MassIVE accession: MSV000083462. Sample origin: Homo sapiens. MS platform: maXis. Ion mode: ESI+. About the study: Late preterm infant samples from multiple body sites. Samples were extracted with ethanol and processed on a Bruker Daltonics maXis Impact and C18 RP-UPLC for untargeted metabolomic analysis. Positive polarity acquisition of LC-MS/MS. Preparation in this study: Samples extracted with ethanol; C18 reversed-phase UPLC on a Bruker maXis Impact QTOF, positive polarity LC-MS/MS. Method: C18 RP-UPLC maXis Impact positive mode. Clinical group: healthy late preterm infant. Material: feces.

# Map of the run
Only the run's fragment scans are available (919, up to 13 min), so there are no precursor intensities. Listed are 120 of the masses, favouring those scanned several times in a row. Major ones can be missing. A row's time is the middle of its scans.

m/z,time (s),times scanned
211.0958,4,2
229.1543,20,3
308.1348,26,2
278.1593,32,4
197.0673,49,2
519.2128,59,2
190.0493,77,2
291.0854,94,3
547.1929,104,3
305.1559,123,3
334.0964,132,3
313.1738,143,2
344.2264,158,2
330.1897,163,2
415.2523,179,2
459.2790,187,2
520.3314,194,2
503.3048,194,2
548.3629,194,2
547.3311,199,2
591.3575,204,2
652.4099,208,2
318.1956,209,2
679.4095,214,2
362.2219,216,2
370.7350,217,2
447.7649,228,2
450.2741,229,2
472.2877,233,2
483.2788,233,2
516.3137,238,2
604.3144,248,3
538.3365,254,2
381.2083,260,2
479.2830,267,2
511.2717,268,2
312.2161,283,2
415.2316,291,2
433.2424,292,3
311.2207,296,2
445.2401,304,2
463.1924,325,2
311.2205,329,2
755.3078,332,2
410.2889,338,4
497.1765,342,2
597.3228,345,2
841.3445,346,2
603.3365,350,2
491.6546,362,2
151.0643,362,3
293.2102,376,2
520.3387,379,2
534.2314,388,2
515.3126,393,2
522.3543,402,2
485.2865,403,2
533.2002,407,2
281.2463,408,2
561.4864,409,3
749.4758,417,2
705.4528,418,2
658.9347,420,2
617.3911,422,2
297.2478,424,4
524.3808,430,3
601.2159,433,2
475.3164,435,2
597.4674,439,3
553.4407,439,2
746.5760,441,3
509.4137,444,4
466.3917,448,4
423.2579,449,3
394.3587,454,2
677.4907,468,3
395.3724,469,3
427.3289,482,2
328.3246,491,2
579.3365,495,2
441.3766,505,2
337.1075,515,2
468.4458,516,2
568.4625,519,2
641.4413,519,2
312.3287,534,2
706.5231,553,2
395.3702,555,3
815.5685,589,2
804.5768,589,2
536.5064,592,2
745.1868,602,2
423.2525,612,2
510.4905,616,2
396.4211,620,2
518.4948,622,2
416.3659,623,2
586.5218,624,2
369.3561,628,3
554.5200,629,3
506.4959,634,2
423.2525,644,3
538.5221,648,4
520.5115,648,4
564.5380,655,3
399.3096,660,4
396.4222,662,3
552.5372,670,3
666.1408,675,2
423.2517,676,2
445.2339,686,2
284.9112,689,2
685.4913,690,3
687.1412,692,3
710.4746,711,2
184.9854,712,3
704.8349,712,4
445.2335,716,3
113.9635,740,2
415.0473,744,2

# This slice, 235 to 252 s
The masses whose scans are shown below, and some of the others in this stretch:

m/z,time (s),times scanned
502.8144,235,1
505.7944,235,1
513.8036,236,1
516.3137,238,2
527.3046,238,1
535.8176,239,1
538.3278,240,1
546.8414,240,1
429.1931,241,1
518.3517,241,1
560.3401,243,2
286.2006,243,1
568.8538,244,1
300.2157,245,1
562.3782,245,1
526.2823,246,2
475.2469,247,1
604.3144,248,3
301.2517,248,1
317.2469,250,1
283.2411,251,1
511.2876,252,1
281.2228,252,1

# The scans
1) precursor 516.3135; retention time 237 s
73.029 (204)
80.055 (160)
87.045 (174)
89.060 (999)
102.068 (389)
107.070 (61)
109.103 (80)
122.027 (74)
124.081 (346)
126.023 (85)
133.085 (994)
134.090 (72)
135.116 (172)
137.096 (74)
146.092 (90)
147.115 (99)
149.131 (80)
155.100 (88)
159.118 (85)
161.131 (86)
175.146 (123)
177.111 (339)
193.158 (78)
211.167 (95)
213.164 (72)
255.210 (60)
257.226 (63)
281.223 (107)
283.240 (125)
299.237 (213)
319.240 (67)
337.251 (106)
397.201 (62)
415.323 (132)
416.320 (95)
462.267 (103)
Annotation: Tentative composition C26H46NO9+. A better scan would help confirm this.
Assigned peaks: 462.267: C22H40NO9+ loss of C4H6; 337.251: C24H33O+; 319.240: C24H31+; 283.240: C21H31+; 257.226: C19H29+; 255.210: C19H27+; 213.164: C16H21+; 193.158: C13H21O+; 137.096: C9H13O+; 135.116: C10H15+; 133.085: C6H13O3+; 107.070: C4H11O3+; 89.060: C4H9O2+; 73.029: C3H5O2+

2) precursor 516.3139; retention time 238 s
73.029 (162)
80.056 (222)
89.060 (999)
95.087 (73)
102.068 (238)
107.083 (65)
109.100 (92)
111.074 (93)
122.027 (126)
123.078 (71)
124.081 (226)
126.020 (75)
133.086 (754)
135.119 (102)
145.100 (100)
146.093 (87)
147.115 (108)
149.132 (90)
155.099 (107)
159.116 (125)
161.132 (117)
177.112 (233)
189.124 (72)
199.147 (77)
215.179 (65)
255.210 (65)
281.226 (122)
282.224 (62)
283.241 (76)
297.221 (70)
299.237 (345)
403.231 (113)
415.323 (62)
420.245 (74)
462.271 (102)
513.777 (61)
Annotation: Tentative composition C26H46NO9+. A better scan would help confirm this.
Assigned peaks: 403.231: C20H35O8+ loss of C6H11NO; 283.241: C21H31+; 281.226: C21H29+; 255.210: C19H27+; 215.179: C16H23+; 199.147: C15H19+; 177.112: C8H17O4+; 161.132: C12H17+; 159.116: C12H15+; 149.132: C11H17+; 133.086: C6H13O3+; 109.100: C8H13+; 89.060: C4H9O2+

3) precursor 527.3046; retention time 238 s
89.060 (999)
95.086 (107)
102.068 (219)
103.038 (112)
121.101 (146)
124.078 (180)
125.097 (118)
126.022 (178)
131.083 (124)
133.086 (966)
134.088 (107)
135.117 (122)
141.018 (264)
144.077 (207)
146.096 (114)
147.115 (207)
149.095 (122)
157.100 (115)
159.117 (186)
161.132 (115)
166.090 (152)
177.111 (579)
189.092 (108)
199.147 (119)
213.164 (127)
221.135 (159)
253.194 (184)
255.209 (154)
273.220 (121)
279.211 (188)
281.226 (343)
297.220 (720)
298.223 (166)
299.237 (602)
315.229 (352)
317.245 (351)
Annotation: Tentative composition C24H47O12+. A better scan would help confirm this.
Assigned peaks: 299.237: C21H31O+; 281.226: C21H29+; 279.211: C21H27+; 273.220: C19H29O+; 253.194: C19H25+; 213.164: C16H21+; 199.147: C15H19+; 177.111: C8H17O4+; 161.132: C12H17+; 159.117: C12H15+; 157.100: C12H13+; 141.018: C6H5O4+; 135.117: C10H15+; 133.086: C6H13O3+; 125.097: C8H13O+; 121.101: C9H13+; 103.038: C4H7O3+; 89.060: C4H9O2+
Structure candidates for C24H46O12 [M+H]+, most likely first: C#COCCOCCOCCOCCOCCOCCOCCOCCOCCOCCOCCO: 7%; C=C(C)C(=O)OCCOCCOCCOCCOCCOCCOCCOCCOCCOCCO: 4%; none of these: 89%

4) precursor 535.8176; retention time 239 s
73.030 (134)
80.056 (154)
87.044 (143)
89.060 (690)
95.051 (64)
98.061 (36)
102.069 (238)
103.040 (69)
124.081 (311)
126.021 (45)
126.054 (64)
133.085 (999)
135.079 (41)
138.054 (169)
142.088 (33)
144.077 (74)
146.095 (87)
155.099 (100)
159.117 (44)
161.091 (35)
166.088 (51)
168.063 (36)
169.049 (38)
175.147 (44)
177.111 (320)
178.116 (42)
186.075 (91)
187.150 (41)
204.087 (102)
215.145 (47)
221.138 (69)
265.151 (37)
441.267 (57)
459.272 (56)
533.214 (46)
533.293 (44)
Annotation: Low-mass fragments fit 144.077 C5H10N3O2+, 89.060 C4H9O2+, 87.044 C4H7O2+. No confident formula. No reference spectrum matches.

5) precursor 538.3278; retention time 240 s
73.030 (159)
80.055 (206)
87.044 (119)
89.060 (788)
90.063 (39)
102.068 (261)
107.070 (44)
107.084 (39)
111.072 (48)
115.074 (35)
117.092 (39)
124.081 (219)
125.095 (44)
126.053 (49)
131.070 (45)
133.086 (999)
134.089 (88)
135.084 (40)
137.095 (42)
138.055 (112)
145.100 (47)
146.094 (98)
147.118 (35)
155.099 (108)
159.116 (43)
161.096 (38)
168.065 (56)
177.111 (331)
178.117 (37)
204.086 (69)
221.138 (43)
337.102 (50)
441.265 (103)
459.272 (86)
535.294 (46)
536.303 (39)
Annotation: Low-mass fragments fit 168.065 C8H10NO3+, 138.055 C7H8NO2+, 133.086 C6H13O3+, 89.060 C4H9O2+, 87.044 C4H7O2+. No confident formula. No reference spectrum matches.

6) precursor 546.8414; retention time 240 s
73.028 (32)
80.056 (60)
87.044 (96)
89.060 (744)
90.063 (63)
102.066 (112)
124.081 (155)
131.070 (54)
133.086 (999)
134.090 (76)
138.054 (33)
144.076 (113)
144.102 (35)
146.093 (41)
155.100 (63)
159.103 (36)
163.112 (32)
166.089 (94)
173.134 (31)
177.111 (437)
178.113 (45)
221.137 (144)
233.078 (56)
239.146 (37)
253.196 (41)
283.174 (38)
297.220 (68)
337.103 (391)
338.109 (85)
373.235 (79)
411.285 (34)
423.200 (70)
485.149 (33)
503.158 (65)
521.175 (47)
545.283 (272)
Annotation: Low-mass fragments fit 144.076 C5H10N3O2+, 133.086 C6H13O3+, 131.070 C6H11O3+, 102.066 C3H8N3O+, 89.060 C4H9O2+, 87.044 C4H7O2+. No confident formula. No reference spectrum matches.

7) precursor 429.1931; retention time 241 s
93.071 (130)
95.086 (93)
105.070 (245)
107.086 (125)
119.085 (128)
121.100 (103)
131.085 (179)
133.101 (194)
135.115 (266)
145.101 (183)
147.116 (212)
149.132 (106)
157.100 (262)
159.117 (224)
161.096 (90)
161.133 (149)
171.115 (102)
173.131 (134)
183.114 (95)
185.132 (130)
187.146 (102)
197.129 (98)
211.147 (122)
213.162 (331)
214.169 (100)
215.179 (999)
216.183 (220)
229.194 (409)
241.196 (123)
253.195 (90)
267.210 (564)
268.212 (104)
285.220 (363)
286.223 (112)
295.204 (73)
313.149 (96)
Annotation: Ion C21H33O7S+, likely [M+H]+ of C21H32O7S; structure open. Class: Steroids and steroid derivatives.
Assigned peaks: 285.220: C20H29O+ loss of CH4O6S; 267.210: C20H27+; 253.195: C19H25+; 229.194: C17H25+ loss of C4H8O7S; 215.179: C16H23+; 213.162: C16H21+; 211.147: C16H19+; 185.132: C14H17+; 161.133: C12H17+; 161.096: C11H13O+; 159.117: C12H15+; 149.132: C11H17+; 147.116: C11H15+; 145.101: C11H13+; 133.101: C10H13+; 131.085: C10H11+; 121.100: C9H13+; 119.085: C9H11+; 107.086: C8H11+; 105.070: C8H9+; 95.086: C7H11+; 93.071: C7H9+

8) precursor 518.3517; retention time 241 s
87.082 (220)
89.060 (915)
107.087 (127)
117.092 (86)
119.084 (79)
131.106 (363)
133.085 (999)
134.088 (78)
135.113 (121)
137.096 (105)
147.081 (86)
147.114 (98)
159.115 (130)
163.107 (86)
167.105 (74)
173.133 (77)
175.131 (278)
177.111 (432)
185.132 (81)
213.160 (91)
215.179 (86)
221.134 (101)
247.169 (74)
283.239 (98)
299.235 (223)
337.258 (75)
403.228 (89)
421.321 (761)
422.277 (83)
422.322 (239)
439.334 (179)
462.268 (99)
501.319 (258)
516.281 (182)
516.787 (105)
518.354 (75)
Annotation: Ion C23H52NO11+, likely [M+NH4]+ of C23H48O11; structure open. Class: Organooxygen compounds. A better scan would help confirm this.
Assigned peaks: 518.354: C23H52NO11+ precursor; 337.258: C17H37O6+ loss of C6H15NO5; 247.169: C16H23O2+; 215.179: C16H23+; 185.132: C14H17+; 177.111: C8H17O4+; 173.133: C13H17+; 147.081: C10H11O+; 137.096: C9H13O+; 133.085: C6H13O3+; 131.106: C7H15O2+; 117.092: C6H13O2+; 89.060: C4H9O2+
Structure candidates for C23H48O11 [M+NH4]+, most likely first: CCCOCCOCCOCCOCCOCCOCCOCCOCCOCCOCCO: 20%; CC(C)OCCOCCOCCOCCOCCOCCOCCOCCOCCOCCO: 16%; none of these: 64%

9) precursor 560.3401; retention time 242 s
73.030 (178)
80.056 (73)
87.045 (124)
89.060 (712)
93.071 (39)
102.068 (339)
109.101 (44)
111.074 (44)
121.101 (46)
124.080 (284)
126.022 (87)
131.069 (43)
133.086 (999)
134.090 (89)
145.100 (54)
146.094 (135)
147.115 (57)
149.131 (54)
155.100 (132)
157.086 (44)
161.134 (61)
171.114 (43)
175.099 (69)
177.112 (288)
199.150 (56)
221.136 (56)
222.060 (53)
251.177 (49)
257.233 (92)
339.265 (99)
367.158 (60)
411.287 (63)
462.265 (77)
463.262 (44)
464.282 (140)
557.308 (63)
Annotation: Low-mass fragments fit 149.131 C11H17+, 133.086 C6H13O3+, 89.060 C4H9O2+. No confident formula. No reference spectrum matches.

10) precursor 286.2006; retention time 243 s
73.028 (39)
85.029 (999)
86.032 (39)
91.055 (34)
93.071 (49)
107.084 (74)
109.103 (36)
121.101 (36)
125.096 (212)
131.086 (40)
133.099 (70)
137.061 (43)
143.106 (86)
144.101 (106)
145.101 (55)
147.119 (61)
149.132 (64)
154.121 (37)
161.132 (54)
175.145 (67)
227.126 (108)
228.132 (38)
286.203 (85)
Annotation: Level 3: CAR 8:1 | C15H27NO4 | [M+H]+.
Assigned peaks: 286.203: C15H28NO4+ precursor; 161.132: C12H17+; 149.132: C11H17+ loss of C4H11NO4; 145.101: C11H13+; 144.101: C7H14NO2+ loss of C8H14O2; 143.106: C8H15O2+ loss of C7H13NO2; 131.086: C10H11+; 125.096: C8H13O+ loss of C7H15NO3; 85.029: C4H5O2+

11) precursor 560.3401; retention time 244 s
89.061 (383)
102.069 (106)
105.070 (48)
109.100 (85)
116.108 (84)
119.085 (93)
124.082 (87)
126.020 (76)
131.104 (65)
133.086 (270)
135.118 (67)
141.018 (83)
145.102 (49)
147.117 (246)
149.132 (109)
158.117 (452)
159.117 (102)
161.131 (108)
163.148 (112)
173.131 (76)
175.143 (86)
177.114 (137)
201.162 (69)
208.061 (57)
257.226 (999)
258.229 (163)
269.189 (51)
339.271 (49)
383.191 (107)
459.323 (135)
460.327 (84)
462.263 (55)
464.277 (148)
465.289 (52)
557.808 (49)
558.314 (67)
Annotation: Low-mass fragments fit 163.148 C12H19+, 149.132 C11H17+, 147.117 C11H15+, 133.086 C6H13O3+, 119.085 C9H11+. No confident formula. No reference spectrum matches.

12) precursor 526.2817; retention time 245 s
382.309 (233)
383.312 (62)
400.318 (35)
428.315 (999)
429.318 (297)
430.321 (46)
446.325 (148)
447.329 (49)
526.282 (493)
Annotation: Tentative composition C27H44NO7S+.
Assigned peaks: 526.282: C27H44NO7S+ precursor; 446.325: C27H44NO4+ loss of SO3; 428.315: C27H42NO3+ loss of H2O4S; 382.309: C26H40NO+ loss of CH4O6S

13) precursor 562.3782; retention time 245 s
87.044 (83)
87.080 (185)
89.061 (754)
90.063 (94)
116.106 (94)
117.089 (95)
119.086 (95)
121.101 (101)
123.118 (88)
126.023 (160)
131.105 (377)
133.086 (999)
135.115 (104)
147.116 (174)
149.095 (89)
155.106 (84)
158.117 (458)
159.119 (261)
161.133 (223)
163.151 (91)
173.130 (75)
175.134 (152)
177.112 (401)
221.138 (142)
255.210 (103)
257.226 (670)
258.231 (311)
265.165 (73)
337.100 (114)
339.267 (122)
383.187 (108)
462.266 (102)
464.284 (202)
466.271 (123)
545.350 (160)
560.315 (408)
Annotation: Tentative composition C25H56NO12+. Class: Organooxygen compounds.
Assigned peaks: 545.350: C25H53O12+ loss of NH3; 464.284: C22H42NO9+; 257.226: C19H29+; 255.210: C19H27+; 221.138: C10H21O5+; 177.112: C8H17O4+; 161.133: C12H17+; 158.117: C8H16NO2+; 155.106: C9H15O2+; 149.095: C10H13O+; 147.116: C11H15+; 133.086: C6H13O3+; 121.101: C9H13+; 119.086: C9H11+; 89.061: C4H9O2+; 87.080: C5H11O+; 87.044: C4H7O2+

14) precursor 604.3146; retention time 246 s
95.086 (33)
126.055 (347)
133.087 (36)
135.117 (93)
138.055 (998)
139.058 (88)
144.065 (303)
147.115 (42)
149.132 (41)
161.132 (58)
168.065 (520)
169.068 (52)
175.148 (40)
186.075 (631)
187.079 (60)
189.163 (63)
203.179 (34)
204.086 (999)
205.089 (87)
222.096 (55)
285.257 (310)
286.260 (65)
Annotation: Low-mass fragments fit 161.132 C12H17+, 144.065 C6H10NO3+, 138.055 C7H8NO2+, 135.117 C10H15+, 126.055 C6H8NO2+. Ranked ion formulas (unconfirmed): C29H50NO10S+, score 0.33. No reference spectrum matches.

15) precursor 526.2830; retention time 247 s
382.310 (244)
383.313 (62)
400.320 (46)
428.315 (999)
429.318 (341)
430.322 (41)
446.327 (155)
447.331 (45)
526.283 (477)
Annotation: Tentative composition C27H44NO7S+.
Assigned peaks: 526.283: C27H44NO7S+ precursor; 446.327: C27H44NO4+ loss of SO3; 428.315: C27H42NO3+ loss of H2O4S; 400.320: C26H42NO2+ loss of CH2O5S; 382.310: C26H40NO+ loss of CH4O6S

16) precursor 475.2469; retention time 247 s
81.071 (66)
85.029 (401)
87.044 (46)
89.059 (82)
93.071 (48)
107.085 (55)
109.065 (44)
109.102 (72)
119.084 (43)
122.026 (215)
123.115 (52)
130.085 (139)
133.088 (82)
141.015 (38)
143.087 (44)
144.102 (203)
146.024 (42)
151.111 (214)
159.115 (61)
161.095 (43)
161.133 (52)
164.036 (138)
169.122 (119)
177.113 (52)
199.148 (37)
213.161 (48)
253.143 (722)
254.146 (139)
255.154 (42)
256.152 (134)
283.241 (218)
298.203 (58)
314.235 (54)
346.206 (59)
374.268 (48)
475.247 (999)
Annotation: Ion C22H39N2O7S+, likely [M+H]+ of C22H38N2O7S; structure open.
Assigned peaks: 475.247: C22H39N2O7S+ precursor; 346.206: C17H32NO4S+ loss of C5H7NO3; 283.241: C21H31+; 255.154: C9H23N2O6+; 253.143: C14H21O4+; 199.148: C15H19+; 169.122: C10H17O2+; 161.095: C11H13O+; 151.111: C10H15O+; 144.102: C7H14NO2+; 133.088: C9H11N+•; 130.085: C6H12NO2+; 119.084: C9H11+; 109.102: C8H13+; 109.065: C7H9O+; 107.085: C8H11+; 89.059: C4H9O2+; 87.044: C4H7O2+; 85.029: C4H5O2+
Structure candidates for C22H38N2O7S [M+H]+, most likely first: CCCCCC=CC(CC(=O)OC(CC(=O)[O-])C[N+](C)(C)C)SCC(NC(C)=O)C(=O)O (in silico): 17%; none of these: 83%

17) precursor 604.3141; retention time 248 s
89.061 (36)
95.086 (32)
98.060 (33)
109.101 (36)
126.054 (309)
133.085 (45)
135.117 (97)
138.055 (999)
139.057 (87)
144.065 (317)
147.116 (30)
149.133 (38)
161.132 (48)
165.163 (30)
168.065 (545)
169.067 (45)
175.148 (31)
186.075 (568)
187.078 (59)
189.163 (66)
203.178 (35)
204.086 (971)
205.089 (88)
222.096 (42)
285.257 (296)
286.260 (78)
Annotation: Low-mass fragments fit 144.065 C6H10NO3+, 138.055 C7H8NO2+, 135.117 C10H15+. Ranked ion formulas (unconfirmed): C29H50NO10S+, score 0.37. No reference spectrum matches.

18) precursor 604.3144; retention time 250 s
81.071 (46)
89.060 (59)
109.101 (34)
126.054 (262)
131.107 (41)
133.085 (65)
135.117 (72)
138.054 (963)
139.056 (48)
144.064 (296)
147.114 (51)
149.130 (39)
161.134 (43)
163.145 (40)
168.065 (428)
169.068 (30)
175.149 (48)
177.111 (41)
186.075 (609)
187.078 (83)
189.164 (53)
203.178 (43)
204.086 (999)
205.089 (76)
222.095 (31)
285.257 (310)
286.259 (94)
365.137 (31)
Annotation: Low-mass fragments fit 135.117 C10H15+, 89.060 C4H9O2+. No confident formula. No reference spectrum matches.

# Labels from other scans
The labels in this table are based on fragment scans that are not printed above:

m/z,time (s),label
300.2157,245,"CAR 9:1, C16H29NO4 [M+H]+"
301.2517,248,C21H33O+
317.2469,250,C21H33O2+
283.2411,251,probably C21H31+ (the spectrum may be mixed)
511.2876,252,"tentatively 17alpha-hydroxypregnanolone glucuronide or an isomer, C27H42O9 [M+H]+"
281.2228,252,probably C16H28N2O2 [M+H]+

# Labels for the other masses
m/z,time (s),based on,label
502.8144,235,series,"likely an ethoxylated polymer, in a series 44.026 Da apart in neutral mass"
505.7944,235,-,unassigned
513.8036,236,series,"likely an ethoxylated polymer, in a series 44.026 Da apart in neutral mass"
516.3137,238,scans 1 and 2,"tentatively C26H46NO9+, in a PEG-type series, so probably a contaminant"
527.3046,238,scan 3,tentatively C24H47O12+
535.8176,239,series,"likely an ethoxylated polymer, in a series 44.026 Da apart in neutral mass"
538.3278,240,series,"likely an ethoxylated polymer, in a series 44.026 Da apart in neutral mass"
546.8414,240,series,"likely an ethoxylated polymer, in a series 44.026 Da apart in neutral mass"
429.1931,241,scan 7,probably C21H32O7S [M+H]+
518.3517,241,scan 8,probably C23H48O11 [M+NH4]+
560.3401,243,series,"likely an ethoxylated polymer, in a series 44.026 Da apart in neutral mass"
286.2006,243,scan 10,"CAR 8:1, C15H27NO4 [M+H]+"
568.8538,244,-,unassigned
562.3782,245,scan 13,tentatively C25H56NO12+
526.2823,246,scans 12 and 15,tentatively C27H44NO7S+
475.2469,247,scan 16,probably C22H38N2O7S [M+H]+
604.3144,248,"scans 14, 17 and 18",unassigned